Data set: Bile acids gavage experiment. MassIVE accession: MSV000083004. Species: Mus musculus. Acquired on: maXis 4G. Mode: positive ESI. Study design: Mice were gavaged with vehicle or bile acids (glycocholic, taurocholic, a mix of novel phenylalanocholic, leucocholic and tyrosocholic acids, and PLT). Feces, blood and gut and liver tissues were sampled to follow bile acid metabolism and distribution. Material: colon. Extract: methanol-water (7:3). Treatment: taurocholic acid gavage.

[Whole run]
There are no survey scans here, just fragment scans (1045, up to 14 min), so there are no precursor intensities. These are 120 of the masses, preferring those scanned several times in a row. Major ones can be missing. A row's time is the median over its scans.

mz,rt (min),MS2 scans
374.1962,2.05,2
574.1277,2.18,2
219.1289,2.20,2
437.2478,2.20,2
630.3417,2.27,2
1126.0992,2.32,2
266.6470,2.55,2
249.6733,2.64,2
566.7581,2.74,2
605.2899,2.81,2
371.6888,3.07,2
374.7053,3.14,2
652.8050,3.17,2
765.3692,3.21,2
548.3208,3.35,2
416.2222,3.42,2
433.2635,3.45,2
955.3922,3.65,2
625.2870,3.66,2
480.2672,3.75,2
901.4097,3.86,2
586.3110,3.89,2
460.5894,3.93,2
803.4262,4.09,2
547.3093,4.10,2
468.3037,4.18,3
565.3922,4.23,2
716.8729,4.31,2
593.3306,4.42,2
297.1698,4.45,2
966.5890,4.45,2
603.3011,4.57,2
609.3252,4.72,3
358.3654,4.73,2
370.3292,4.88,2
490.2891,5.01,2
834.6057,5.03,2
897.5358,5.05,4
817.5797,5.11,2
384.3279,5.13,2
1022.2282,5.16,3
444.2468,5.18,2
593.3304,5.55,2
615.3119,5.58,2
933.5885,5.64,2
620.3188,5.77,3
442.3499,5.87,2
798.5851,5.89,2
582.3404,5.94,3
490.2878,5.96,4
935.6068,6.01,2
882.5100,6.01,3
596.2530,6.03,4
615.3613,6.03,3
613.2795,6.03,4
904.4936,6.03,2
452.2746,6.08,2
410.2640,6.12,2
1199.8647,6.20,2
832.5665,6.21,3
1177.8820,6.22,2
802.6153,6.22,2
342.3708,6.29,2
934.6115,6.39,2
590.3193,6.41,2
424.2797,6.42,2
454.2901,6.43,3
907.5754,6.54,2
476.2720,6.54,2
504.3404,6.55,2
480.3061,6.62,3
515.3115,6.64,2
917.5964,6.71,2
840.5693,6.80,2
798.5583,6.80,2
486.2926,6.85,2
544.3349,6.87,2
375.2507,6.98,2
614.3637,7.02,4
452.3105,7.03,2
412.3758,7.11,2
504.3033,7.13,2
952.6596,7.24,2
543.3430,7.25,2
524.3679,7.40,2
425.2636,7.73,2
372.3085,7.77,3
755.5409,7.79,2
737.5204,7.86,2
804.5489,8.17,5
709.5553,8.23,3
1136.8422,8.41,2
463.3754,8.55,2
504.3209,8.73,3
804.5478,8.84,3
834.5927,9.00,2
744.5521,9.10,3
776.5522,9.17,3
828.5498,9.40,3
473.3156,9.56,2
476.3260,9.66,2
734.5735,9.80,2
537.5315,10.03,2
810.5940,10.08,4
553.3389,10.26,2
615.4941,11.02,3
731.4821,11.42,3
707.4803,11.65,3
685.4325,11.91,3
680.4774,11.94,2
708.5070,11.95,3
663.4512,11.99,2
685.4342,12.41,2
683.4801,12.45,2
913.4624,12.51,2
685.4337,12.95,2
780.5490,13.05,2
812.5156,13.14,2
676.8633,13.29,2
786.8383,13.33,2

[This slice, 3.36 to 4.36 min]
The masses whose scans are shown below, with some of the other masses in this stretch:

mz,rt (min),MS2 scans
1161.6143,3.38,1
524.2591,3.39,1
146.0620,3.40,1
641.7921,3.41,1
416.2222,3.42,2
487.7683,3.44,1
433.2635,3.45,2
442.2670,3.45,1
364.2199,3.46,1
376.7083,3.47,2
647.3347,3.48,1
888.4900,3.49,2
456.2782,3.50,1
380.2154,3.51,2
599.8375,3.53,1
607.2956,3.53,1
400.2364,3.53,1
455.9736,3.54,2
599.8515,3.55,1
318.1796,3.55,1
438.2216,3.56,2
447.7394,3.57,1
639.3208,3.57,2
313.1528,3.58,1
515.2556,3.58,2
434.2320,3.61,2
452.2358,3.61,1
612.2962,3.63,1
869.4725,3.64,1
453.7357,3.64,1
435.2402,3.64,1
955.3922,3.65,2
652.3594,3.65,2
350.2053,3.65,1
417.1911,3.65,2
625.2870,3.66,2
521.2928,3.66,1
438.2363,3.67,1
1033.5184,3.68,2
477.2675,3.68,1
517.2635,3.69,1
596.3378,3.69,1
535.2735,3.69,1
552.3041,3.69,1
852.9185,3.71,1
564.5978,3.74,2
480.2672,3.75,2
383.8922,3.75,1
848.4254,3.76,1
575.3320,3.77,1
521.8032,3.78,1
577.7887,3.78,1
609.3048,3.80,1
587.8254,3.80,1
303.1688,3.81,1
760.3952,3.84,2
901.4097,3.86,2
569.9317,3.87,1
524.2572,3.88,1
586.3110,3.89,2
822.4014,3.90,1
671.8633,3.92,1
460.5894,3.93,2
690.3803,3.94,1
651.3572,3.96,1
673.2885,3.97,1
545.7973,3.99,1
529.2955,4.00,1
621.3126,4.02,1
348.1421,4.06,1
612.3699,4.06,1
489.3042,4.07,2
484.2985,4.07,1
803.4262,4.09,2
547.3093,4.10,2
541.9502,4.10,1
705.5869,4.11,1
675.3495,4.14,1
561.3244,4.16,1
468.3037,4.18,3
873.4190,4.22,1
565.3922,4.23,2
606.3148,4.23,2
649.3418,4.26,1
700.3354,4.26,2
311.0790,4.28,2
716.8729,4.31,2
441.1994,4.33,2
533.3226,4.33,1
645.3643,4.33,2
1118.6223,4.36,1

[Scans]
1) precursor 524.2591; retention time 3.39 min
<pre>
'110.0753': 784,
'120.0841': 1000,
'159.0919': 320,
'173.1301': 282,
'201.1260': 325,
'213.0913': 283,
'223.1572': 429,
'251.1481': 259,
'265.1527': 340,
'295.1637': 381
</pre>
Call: Unknown.

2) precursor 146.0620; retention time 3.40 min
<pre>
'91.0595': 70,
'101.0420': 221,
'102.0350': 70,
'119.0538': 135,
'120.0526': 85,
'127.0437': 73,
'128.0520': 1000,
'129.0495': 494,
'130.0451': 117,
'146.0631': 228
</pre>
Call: Losses from the precursor: H2O to 128.0520, CH3NO to 101.0420. Ion formula probably C6H12NOS+. This spectrum alone may not be enough to confirm it.

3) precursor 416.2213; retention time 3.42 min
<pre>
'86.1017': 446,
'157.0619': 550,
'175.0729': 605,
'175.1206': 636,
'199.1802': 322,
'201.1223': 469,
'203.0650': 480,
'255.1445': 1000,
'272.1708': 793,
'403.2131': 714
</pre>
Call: Fragments with one fitting formula: 157.0619 C6H9N2O3+.

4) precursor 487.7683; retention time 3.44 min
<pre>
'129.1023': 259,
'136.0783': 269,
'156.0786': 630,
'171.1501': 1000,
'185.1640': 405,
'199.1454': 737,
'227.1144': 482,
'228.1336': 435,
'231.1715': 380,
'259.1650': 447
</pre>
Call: Fragments with one fitting formula: 171.1501 C9H19N2O+.

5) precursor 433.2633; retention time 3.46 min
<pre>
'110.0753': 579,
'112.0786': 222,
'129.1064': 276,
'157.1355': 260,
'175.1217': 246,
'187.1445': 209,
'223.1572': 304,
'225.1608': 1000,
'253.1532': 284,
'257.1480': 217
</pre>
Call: Unknown.

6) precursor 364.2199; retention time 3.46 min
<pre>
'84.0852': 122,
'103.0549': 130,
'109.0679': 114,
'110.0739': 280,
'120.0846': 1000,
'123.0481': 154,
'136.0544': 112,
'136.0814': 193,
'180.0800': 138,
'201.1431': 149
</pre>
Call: Fragments with one fitting formula: 103.0549 C8H7+.

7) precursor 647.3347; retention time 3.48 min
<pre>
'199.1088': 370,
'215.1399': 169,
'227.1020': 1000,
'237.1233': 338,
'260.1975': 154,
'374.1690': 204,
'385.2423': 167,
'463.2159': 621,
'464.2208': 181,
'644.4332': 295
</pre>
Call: No confident match or formula.

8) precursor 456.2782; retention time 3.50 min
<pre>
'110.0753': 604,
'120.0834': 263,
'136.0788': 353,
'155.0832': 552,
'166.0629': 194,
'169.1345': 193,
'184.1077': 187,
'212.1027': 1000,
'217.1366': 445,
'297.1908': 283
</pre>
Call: Ion formula probably C21H38N5O6+. A better scan would help confirm this.

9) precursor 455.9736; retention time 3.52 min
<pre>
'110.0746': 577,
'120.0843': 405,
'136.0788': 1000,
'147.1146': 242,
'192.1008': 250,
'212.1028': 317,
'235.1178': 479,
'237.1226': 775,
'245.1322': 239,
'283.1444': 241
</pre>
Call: Unassigned.

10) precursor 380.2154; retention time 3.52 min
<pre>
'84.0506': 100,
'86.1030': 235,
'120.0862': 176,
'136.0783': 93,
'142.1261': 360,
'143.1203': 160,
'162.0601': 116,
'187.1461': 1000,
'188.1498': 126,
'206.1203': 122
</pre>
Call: Ion formula probably C19H30N3O5+. Some main peaks are unassigned, so the spectrum may be mixed.

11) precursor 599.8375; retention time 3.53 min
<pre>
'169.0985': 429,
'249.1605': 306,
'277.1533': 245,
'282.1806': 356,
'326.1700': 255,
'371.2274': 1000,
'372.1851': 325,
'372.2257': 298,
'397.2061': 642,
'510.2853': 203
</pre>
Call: Fragments with one fitting formula: 169.0985 C8H13N2O2+.

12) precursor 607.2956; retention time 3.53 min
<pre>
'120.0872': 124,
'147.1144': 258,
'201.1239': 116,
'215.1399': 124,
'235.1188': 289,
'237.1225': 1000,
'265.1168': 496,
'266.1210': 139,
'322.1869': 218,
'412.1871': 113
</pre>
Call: No confident match or formula.

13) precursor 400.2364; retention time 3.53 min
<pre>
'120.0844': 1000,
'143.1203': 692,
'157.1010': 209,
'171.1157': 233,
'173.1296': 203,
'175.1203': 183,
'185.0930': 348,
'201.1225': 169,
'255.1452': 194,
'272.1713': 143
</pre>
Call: Fragments with one fitting formula: 173.1296 C8H17N2O2+.

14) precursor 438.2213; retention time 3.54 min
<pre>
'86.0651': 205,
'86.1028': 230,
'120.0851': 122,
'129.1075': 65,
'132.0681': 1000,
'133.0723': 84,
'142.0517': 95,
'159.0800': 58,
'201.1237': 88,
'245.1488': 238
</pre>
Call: Ion formula probably C21H32N3O7+.
Chance of each structure for C21H31N3O7 [M+H]+: CC(C)CC(NC(=O)C(N)CC(CO)C(=O)O)C(=O)NC(Cc1ccccc1)C(=O)O (in silico) (0.10); not listed (0.90)

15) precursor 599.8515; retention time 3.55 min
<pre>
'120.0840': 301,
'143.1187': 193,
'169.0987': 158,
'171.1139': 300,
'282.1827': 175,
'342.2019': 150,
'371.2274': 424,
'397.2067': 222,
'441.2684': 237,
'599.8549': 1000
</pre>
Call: Fragments with one fitting formula: 171.1139 C8H15N2O2+, 143.1187 C7H15N2O+.

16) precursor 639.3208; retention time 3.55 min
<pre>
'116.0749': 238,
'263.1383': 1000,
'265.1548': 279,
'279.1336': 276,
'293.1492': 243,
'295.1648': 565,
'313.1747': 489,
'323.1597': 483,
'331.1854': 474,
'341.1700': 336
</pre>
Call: Ion formula probably C30H47N4O11+.
Chance of each structure for C30H46N4O11 [M+H]+: CC(C)CC(NC(=O)C(NCC(=O)C(O)C(O)C(O)CO)C(C)O)C(=O)NC(Cc1ccccc1)C(=O)N1CCCC1C(=O)O (in silico) (0.14); not listed (0.86)

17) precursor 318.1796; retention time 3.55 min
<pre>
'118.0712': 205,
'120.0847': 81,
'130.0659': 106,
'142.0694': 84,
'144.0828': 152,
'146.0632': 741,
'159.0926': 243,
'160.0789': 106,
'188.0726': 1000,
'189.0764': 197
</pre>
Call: Fragments: 188.0726 C11H10NO2+, 159.0926 C10H11N2+, 130.0659 C9H8N+. Ion C17H24N3O3+, likely [M+H]+ of C17H23N3O3; structure open. Some main peaks are unassigned, so the spectrum may be mixed.

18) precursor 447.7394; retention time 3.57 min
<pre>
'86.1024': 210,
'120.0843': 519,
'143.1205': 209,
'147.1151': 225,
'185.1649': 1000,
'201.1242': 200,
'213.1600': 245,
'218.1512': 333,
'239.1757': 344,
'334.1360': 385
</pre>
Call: Unassigned.

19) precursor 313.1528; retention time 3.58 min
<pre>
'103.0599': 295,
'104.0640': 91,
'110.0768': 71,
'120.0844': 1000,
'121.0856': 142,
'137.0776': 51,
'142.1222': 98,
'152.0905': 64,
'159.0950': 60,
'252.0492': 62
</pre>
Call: Ion C18H21N2O3+, likely [M+H]+ of C18H20N2O3; structure open. Some main peaks are unassigned, so the spectrum may be mixed.

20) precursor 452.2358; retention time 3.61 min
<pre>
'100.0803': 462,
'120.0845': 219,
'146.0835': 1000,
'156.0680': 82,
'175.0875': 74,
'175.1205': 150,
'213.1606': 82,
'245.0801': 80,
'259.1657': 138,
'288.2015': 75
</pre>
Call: Ion formula probably C22H34N3O7+. A better scan would help confirm this.

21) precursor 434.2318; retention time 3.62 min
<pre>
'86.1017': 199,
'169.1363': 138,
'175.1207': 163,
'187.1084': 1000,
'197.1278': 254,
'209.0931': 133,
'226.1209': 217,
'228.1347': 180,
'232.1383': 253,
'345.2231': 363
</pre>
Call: No annotation.

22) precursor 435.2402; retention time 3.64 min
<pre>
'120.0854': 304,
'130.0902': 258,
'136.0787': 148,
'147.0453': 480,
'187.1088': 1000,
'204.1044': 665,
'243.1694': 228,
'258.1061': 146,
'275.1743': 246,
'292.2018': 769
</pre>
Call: No confident match or formula.

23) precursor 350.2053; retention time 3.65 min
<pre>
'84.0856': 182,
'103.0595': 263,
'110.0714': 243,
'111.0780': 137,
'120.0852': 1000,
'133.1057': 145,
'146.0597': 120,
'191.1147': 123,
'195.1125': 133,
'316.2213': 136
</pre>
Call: Ion formula probably C18H28N3O4+. Some main peaks are unassigned, so the spectrum may be mixed.

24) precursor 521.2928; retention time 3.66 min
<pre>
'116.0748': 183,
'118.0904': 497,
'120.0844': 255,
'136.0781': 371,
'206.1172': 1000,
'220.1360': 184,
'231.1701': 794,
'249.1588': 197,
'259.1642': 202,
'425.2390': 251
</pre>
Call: Ion formula C26H41N4O7+; adduct and structure open. A better scan would help confirm this.

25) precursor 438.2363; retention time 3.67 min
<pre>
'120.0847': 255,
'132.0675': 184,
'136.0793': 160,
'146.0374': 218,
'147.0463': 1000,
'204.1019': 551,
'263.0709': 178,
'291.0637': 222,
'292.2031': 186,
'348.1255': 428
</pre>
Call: Fragment formulas: 292.2031 C16H26N3O2+, 263.0709 C17H11O3+. Ion formula probably C25H32N3O4+. Some main peaks are unassigned, so the spectrum may be mixed.

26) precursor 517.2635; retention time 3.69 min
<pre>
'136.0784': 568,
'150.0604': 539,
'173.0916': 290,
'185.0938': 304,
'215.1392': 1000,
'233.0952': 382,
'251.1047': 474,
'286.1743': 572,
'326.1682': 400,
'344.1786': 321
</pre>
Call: Ion formula probably C26H37N4O7+. This ion alone may not settle the call.

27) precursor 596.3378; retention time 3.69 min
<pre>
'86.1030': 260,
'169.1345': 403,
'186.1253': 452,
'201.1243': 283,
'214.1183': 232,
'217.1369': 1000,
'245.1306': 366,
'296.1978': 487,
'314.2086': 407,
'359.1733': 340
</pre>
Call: Fragments with one fitting formula: 169.1345 C9H17N2O+.

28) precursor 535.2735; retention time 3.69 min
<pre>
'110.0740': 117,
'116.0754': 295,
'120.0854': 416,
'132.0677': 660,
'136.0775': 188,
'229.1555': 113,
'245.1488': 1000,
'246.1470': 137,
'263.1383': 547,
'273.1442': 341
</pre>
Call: Peaks explained: 246.1470 C10H20N3O4+, 229.1555 C11H21N2O3+. Ion formula probably C26H39N4O8+.

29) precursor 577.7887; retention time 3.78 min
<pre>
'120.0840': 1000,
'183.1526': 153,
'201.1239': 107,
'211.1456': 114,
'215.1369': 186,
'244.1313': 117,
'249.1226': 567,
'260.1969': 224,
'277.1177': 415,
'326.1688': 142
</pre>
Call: No annotation.

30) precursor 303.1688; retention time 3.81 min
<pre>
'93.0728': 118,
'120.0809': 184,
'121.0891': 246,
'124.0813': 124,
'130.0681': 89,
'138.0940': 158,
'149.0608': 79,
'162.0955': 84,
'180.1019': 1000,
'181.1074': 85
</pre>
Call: Fragments: 180.1019 C10H14NO2+, 149.0608 C9H9O2+, 120.0809 C8H10N+. Ion C17H23N2O3+, likely [M+H]+ of C17H22N2O3; structure open.

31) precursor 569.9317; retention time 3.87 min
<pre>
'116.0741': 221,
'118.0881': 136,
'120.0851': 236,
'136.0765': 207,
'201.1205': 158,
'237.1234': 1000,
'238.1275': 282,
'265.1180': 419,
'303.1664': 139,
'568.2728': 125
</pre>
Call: Fragments with one fitting formula: 136.0765 C8H10NO+. Possible markers: 136.0765 (tyrosine immonium).

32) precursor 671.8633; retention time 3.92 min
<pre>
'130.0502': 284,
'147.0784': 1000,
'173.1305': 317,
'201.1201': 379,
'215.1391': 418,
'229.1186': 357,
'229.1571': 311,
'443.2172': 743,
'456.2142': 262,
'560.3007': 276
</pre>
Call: Fragments with one fitting formula: 130.0502 C5H8NO3+.

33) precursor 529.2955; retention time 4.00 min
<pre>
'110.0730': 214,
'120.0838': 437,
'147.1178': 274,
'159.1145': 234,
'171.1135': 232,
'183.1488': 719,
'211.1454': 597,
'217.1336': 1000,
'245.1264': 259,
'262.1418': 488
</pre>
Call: Fragments with one fitting formula: 171.1135 C8H15N2O2+, 147.1178 C11H15+.

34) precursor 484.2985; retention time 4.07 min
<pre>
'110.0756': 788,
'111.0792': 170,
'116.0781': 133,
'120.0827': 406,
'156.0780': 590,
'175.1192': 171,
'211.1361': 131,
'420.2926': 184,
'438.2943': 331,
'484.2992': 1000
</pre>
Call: Fragments with one fitting formula: 156.0780 C6H10N3O2+.

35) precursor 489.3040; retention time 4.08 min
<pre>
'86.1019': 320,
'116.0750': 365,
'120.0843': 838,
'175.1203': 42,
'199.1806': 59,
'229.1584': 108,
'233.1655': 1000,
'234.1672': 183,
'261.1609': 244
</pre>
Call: Assigned product ions: 261.1609 C15H21N2O2+, 233.1655 C14H21N2O+, 199.1806 C11H23N2O+. Ion formula C26H41N4O5+; adduct and structure open.

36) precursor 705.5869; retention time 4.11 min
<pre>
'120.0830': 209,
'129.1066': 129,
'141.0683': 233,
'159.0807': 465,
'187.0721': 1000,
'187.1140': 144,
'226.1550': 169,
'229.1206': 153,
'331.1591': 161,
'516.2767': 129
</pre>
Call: Peaks explained: 229.1206 C8H22O5P+, 159.0807 C11H11O+, 141.0683 C4H14O3P+. Ion formula probably C39H82N2O6P+.

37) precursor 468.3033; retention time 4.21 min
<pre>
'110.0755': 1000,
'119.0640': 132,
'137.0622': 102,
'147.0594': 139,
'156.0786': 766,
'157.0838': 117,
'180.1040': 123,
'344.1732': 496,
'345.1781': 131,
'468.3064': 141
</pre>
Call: Ion formula probably C24H42N3O6+. A better scan would help confirm this. Some main peaks are unassigned, so the spectrum may be mixed.

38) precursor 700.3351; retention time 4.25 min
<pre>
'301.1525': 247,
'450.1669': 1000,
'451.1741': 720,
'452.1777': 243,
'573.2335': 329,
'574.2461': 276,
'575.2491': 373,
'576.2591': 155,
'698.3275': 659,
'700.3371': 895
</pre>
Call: No annotation.

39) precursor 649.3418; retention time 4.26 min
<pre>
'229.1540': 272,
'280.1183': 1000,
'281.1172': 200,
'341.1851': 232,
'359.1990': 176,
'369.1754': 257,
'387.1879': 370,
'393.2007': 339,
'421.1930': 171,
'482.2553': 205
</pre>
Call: Peaks explained: 482.2553 C28H36NO6+, 393.2007 C15H29N4O8+. Ion C32H49N4O10+, likely [M+H]+ of C32H48N4O10; structure open.

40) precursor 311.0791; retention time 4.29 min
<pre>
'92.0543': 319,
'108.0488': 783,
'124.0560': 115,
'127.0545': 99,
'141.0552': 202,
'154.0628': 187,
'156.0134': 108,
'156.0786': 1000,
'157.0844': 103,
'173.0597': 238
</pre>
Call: Assigned ions: 154.0628 C6H8N3O2+, 141.0552 C7H9O3+, 108.0488 C3H10NOS+, 92.0543 C3H10NS+. Likely Sulfadimethoxine, COc1cc(NS(=O)(=O)c2ccc(N)cc2)nc(OC)n1 (C12H14N4O4S, [M+H]+). Likely class: Benzene and substituted derivatives.
Chance of each structure for C12H14N4O4S [M+H]+: Sulfadimethoxine, COc1cc(NS(=O)(=O)c2ccc(N)cc2)nc(OC)n1 (0.79); Sulfadoxine, COc1ncnc(NS(=O)(=O)c2ccc(N)cc2)c1OC (0.08); sulphamoprine, COc1cc(OC)nc(NS(=O)(=O)c2ccc(N)cc2)n1 (0.07); not listed (0.06)

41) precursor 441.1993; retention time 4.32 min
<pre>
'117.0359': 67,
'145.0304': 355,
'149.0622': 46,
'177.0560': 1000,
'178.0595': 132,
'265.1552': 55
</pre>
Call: Fragments: 265.1552 C14H21N2O3+, 177.0560 C10H9O3+. Likely Diferuloyl putrescine, COc1cc(C=CC(=O)NCCCCNC(=O)C=Cc2ccc(O)c(OC)c2)ccc1O (C24H28N2O6, [M+H]+).
Chance of each structure for C24H28N2O6 [M+H]+: Diferuloyl putrescine, COc1cc(C=CC(=O)NCCCCNC(=O)C=Cc2ccc(O)c(OC)c2)ccc1O (0.85); not listed (0.15)

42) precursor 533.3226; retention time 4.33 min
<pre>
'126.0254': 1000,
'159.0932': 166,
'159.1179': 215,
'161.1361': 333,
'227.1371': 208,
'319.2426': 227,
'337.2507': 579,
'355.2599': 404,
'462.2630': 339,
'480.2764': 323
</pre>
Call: Assigned ions: 337.2507 C19H33N2O3+, 319.2426 C16H35N2O2S+, 161.1361 C9H21S+, 159.1179 C12H15+. Ion C26H49N2O7S+, likely [M+NH4]+ of C26H45NO7S; structure open.
Chance of each structure for C26H45NO7S [M+NH4]+: taurohyocholic acid, CC(CCC(=O)NCCS(=O)(=O)O)C1CCC2C3C(O)C(O)C4CC(O)CCC4(C)C3CCC12C (0.27); CC(CCC(=O)NCCS(=O)(=O)O)C1CCC2C3(O)CCC4CC(O)CCC4(C)C3CC(O)C12C (0.05); CC(CCC(=O)NCCS(=O)(=O)O)C1CCC2(O)C3C(O)CC4CC(O)CCC4(C)C3CCC12C (0.04); not listed (0.64)

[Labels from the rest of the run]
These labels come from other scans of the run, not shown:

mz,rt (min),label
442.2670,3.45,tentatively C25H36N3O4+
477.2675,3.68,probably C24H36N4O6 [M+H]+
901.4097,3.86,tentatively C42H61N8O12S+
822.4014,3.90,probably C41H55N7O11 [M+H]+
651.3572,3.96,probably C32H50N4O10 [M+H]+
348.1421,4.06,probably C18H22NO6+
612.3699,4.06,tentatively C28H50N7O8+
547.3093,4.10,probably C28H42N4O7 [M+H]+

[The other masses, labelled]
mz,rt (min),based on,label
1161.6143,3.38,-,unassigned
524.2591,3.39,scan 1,unassigned
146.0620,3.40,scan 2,tentatively C6H12NOS+
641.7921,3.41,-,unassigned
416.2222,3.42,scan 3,unassigned
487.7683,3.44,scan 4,unassigned
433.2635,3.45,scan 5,unassigned
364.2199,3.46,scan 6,unassigned
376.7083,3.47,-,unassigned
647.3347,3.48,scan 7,unassigned
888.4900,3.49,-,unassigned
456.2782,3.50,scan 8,tentatively C21H38N5O6+
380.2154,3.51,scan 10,tentatively C19H30N3O5+ (the spectrum may be mixed)
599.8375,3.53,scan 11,unassigned
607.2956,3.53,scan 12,unassigned
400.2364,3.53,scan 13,unassigned
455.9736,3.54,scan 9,unassigned
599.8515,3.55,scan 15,unassigned
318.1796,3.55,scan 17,probably C17H23N3O3 [M+H]+ (the spectrum may be mixed)
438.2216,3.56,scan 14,tentatively C21H32N3O7+
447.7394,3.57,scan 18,unassigned
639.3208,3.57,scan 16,tentatively C30H47N4O11+
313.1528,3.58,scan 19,probably C18H20N2O3 [M+H]+ (the spectrum may be mixed)
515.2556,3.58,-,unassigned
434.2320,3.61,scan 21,unassigned
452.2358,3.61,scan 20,tentatively C22H34N3O7+
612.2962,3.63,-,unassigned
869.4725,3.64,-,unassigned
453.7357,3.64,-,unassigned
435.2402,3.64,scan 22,unassigned
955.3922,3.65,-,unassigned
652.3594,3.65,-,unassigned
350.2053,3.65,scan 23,tentatively C18H28N3O4+ (the spectrum may be mixed)
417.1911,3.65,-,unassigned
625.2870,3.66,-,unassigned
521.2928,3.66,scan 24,probably C26H41N4O7+
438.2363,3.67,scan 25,tentatively C25H32N3O4+ (the spectrum may be mixed)
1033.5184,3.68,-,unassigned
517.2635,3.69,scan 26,tentatively C26H37N4O7+
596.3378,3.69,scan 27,unassigned
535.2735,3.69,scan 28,tentatively C26H39N4O8+
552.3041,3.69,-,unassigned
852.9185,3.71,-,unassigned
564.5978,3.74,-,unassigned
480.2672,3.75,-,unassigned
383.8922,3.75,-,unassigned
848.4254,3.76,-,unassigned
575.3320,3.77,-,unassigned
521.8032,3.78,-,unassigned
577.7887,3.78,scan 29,unassigned
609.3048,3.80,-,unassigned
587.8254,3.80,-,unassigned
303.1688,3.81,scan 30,probably C17H22N2O3 [M+H]+
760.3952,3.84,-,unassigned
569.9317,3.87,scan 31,unassigned
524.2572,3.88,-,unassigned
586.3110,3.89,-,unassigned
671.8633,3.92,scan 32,unassigned
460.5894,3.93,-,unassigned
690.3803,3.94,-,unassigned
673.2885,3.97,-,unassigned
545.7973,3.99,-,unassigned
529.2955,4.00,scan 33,unassigned
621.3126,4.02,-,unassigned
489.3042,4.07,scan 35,probably C26H41N4O5+
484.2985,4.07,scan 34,unassigned
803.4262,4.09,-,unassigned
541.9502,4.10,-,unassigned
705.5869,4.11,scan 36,tentatively C39H82N2O6P+
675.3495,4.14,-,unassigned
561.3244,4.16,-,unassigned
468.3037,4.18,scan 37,tentatively C24H42N3O6+ (the spectrum may be mixed)
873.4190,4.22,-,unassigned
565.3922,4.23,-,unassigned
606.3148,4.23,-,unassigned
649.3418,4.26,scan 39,probably C32H48N4O10 [M+H]+
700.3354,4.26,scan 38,unassigned
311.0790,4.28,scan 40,"likely Sulfadimethoxine, C12H14N4O4S [M+H]+, often an added standard"
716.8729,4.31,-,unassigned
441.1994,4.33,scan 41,"likely Diferuloyl putrescine, C24H28N2O6 [M+H]+"
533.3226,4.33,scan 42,probably C26H45NO7S [M+NH4]+
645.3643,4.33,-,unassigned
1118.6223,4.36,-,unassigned